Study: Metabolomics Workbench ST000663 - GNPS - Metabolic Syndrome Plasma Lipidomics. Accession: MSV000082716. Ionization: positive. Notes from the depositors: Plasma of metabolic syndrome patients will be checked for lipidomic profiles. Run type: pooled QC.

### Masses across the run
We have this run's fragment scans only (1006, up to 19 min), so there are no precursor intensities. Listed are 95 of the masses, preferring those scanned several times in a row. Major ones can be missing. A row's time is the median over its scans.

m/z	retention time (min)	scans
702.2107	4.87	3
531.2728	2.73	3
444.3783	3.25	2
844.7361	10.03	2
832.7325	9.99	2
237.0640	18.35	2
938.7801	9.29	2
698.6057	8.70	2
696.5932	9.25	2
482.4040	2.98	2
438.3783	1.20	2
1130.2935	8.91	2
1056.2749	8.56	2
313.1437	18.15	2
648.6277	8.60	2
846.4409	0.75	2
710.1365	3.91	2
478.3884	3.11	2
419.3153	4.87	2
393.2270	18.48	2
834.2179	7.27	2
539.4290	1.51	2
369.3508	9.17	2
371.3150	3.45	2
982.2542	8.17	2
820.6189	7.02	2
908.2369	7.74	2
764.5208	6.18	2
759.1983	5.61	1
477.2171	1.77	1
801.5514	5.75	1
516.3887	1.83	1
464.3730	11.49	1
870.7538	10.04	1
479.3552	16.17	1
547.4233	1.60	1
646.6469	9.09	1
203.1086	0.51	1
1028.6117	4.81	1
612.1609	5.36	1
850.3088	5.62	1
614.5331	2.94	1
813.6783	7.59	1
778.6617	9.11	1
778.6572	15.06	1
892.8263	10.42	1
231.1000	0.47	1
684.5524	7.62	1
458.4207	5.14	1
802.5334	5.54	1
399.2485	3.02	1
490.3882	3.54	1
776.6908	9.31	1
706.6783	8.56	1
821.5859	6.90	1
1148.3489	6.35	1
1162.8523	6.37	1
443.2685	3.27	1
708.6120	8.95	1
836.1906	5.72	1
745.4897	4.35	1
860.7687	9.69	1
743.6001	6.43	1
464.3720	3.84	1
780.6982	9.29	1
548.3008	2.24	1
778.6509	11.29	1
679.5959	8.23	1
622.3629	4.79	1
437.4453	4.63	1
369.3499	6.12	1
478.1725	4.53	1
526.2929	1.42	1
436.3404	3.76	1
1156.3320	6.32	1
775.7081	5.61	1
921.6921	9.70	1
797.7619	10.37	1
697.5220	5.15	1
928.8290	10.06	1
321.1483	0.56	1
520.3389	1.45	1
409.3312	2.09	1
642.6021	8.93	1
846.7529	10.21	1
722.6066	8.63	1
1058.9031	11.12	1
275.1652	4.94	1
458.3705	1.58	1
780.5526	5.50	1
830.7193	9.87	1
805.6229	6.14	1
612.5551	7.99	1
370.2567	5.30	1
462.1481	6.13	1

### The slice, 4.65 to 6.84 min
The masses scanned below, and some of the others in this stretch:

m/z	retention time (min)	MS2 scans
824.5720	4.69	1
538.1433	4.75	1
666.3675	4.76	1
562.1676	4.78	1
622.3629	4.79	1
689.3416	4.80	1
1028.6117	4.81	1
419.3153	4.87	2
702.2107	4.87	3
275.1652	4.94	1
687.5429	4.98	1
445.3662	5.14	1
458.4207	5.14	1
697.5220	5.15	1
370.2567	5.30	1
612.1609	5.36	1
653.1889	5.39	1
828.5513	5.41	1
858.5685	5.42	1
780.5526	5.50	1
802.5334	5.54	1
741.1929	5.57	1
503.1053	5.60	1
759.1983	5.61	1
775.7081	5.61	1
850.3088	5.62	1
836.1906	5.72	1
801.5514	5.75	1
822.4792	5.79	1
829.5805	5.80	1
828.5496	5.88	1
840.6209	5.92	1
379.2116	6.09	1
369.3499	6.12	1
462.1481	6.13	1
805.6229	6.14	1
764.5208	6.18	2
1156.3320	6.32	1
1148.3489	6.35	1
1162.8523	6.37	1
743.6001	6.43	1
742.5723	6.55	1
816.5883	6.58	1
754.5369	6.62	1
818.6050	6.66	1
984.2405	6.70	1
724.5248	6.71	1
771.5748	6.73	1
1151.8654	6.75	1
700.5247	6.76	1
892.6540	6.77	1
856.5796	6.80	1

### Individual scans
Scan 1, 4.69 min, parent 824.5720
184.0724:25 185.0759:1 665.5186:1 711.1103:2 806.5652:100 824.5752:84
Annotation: Tentative composition C46H83NO9P+. Confidence 0.59.
Assigned peaks:
  824.5752: C46H83NO9P+ (precursor)
  806.5652: C46H81NO8P+ (loss of H2O)
  184.0724: C5H15NO4P+

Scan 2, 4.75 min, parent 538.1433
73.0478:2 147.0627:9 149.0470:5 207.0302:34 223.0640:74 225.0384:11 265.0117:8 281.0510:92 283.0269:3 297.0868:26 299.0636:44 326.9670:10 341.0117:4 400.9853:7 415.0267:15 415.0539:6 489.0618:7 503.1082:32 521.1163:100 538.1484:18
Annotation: Neutral losses: NH3 to 521.1163, H2O + NH3 to 503.1082.

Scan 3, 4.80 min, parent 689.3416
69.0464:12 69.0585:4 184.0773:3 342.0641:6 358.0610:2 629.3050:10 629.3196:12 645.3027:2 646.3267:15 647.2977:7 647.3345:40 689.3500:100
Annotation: Neutral losses: C2H2O to 647.3345, C3H6 to 647.2977, C2H4O2 to 629.3196.

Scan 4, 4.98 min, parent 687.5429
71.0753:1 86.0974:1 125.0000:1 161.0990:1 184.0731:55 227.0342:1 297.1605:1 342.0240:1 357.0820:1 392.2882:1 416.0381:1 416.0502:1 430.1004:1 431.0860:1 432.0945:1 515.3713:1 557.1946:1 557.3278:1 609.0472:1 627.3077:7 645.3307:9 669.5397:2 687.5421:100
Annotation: Fragments are those of a sphingomyelin. Mass fits SM 33:2;O2, C38H75N2O6P, as [M+H]+.
Assigned peaks:
  687.5421: C38H76N2O6P+ (precursor)
  184.0731: C5H15NO4P+

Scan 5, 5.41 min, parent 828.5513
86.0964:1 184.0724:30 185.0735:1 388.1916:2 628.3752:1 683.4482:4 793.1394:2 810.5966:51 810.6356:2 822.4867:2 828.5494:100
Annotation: Fragments are those of a phosphatidylcholine. Mass fits PC 40:9, C48H78NO8P, as [M+H]+.
Assigned peaks:
  828.5494: C48H79NO8P+ (precursor)
  184.0724: C5H15NO4P+

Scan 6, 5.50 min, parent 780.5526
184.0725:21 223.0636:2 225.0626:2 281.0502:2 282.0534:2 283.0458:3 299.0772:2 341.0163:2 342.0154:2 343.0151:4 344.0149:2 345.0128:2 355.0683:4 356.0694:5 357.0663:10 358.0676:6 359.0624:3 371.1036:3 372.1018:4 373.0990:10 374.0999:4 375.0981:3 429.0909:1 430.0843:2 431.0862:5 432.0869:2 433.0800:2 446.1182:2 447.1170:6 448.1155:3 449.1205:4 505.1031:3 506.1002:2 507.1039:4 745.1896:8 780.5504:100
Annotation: Fragments are those of a phosphatidylcholine. Mass fits PC 36:5, C44H78NO8P, as [M+H]+. Only the total of carbons and double bonds is known.
Assigned peaks:
  780.5504: C44H79NO8P+ (precursor)
  375.0981: C19H20O6P+
  371.1036: C20H20O5P+
  358.0676: C14H17NO8P+
  184.0725: C5H15NO4P+

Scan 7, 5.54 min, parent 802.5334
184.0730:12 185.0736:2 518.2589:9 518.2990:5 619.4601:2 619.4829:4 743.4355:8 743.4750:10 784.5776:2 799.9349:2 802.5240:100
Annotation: Appears at about the same time as scan 6, and together they fit one molecule, C44H78NO8P, as [M+H]+ there and [M+Na]+ here. Going by this scan only: [M+H]+ of PC 38:8, C46H76NO8P (rule-based lipid annotation).
Assigned peaks:
  619.4829: C38H68O4P+
  518.2990: C26H47O8P+•
  184.0730: C5H15NO4P+

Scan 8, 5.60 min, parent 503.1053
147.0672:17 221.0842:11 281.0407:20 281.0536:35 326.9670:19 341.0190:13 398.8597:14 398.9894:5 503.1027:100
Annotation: Reads as siloxane background ion. Confidence 0.95.

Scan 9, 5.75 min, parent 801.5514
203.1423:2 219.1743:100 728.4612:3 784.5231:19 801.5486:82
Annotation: [M+NH4]+ of C48H69N3O6; best candidate, uncertain: Irganox 3114, CC(C)(C)c1cc(Cn2c(=O)n(Cc3cc(C(C)(C)C)c(O)c(C(C)(C)C)c3)c(=O)n(Cc3cc(C(C)(C)C)c(O)c(C(C)(C)C)c3)c2=O)cc(C(C)(C)C)c1O. Confidence 0.65. Likely class: Benzene and substituted derivatives.
Possible structures for C48H69N3O6 [M+NH4]+ (probability):
  Irganox 3114, CC(C)(C)c1cc(Cn2c(=O)n(Cc3cc(C(C)(C)C)c(O)c(C(C)(C)C)c3)c(=O)n(Cc3cc(C(C)(C)C)c(O)c(C(C)(C)C)c3)c2=O)cc(C(C)(C)C)c1O (65%)
  other (35%)
Assigned peaks:
  801.5486: C48H73N4O6+ (precursor)
  784.5231: C48H70N3O6+ (loss of NH3)
  219.1743: C15H23O+

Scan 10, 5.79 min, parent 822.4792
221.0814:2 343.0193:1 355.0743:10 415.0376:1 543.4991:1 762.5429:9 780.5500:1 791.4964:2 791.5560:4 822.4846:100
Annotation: Comes out with scan 9, and together they fit one molecule, C48H69N3O6, as [M+NH4]+ there and [M+K]+ here. So this ion is probably C48H69KN3O6+.

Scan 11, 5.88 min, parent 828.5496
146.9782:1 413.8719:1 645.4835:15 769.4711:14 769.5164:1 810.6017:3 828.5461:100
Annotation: Ion formula C46H80NNaO8P+; adduct and structure open. A better scan would help confirm this.

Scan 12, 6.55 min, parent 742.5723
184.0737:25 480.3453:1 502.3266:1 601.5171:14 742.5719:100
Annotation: [M+H]+ of PC O-34:3, C42H80NO7P. Confidence 0.99.
Assigned peaks:
  742.5719: C42H81NO7P+ (precursor)
  601.5171: C39H69O4+
  184.0737: C5H15NO4P+

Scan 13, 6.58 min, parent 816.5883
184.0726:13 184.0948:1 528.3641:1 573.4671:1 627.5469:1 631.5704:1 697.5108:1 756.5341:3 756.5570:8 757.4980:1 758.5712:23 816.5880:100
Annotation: Tentative composition C46H84NNaO7P+. A better scan would help confirm this.

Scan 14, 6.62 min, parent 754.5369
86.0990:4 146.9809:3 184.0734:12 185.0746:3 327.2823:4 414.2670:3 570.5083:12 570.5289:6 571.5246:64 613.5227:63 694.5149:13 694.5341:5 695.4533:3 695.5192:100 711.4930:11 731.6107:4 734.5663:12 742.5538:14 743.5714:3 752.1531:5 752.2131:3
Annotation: Ion formula C42H77NO8P+; adduct and structure open. Confidence 0.99. Likely class: Glycerophospholipids.
Assigned peaks:
  711.4930: C40H72O8P+ (loss of C2H5N)
  694.5149: C40H73NO6P+ (loss of C2H4O2)
  570.5083: C34H68NO5+
  184.0734: C5H15NO4P+

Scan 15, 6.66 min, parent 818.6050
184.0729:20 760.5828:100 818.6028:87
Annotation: Tentative composition C48H85NO7P+. A better scan would help confirm this.

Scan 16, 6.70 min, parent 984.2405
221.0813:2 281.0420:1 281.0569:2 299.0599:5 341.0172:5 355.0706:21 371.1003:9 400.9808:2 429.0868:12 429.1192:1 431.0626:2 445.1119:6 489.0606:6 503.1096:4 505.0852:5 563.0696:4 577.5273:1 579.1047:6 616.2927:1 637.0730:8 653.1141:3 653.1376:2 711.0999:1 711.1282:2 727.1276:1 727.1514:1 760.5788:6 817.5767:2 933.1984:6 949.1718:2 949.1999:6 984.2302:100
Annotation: Reads as siloxane background ion. A better scan would help confirm this. Confidence 0.90.

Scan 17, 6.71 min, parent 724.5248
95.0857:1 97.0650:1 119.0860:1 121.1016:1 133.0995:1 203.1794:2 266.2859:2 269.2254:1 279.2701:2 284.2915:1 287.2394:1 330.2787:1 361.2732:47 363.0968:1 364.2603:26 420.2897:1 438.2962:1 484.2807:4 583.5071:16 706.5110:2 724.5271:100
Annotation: A weak lead: PE O-36:5, C41H74NO7P, [M+H]+. Confidence 0.59.
Assigned peaks:
  724.5271: C41H75NO7P+ (precursor)
  583.5071: C39H67O3+
  484.2807: C25H43NO6P+
  364.2603: C18H39NO4P+
  361.2732: C23H37O3+
  203.1794: C15H23+

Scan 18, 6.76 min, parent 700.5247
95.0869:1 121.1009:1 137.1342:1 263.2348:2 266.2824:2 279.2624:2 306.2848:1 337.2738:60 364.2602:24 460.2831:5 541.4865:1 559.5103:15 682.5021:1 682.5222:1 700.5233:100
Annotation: A weak lead: PE O-34:3, C39H74NO7P, [M+H]+. Confidence 0.58.
Assigned peaks:
  700.5233: C39H75NO7P+ (precursor)
  559.5103: C37H67O3+
  460.2831: C23H43NO6P+
  364.2602: C18H39NO4P+
  337.2738: C21H37O3+

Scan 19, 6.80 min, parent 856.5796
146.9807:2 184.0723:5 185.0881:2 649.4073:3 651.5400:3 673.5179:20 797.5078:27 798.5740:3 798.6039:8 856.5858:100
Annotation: Ion C48H84NNaO8P+, likely [M+Na]+ of C48H84NO8P; structure open. Confidence 0.90. Likely class: Glycerophospholipids.
Assigned peaks:
  856.5858: C48H84NNaO8P+ (precursor)
  797.5078: C45H75NaO8P+ (loss of C3H9N)
  146.9807: C2H5NaO4P+

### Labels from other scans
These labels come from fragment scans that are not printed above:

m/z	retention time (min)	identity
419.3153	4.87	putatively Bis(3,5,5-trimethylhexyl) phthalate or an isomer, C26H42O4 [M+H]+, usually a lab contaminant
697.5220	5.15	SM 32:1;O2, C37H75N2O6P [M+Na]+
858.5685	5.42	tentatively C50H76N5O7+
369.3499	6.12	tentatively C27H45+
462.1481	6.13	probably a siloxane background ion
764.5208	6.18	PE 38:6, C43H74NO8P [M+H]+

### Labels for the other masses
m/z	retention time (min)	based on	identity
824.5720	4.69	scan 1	tentatively C46H83NO9P+
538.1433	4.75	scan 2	not assigned
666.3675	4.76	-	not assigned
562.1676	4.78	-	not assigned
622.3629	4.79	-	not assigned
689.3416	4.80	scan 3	not assigned
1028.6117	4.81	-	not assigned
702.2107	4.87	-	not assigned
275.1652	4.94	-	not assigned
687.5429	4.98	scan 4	SM 33:2;O2, C38H75N2O6P [M+H]+
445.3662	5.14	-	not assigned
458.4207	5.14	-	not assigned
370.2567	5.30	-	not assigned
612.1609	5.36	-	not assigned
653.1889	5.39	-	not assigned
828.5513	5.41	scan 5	PC 40:9, C48H78NO8P [M+H]+
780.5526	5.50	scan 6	PC 36:5, C44H78NO8P [M+H]+
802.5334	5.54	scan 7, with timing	PC 38:8, C46H76NO8P [M+H]+, though it may just be [M+Na]+ of the molecule that gives 780.5526 (PC 36:5)
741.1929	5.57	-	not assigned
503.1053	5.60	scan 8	probably a siloxane background ion
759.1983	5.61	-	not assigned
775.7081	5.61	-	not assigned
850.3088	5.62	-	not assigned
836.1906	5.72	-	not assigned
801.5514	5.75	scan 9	tentatively Irganox 3114, C48H69N3O6 [M+NH4]+, usually a lab contaminant
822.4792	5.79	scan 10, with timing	probably [M+K]+ of the molecule that gives 801.5514 (tentatively Irganox 3114), usually a lab contaminant
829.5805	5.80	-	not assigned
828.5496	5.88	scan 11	probably C46H80NNaO8P+
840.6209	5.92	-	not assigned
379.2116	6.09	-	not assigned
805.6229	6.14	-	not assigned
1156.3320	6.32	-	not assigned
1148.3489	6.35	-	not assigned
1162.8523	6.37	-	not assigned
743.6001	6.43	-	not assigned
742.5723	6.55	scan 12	PC O-34:3, C42H80NO7P [M+H]+
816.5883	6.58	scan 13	tentatively C46H84NNaO7P+
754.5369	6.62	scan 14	C42H77NO8P+
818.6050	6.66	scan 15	tentatively C48H85NO7P+
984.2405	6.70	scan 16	probably a siloxane background ion
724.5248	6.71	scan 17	tentatively PE O-36:5, C41H74NO7P [M+H]+
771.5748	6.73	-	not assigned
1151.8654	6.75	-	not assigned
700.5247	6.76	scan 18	tentatively PE O-34:3, C39H74NO7P [M+H]+
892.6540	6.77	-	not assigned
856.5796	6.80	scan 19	probably C48H84NO8P [M+Na]+

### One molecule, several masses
- At 5.75 min, 2 masses probably come from one molecule, tentatively Irganox 3114 (C48H69N3O6), usually a lab contaminant: 801.5514 [M+NH4]+ and 822.4792 [M+K]+.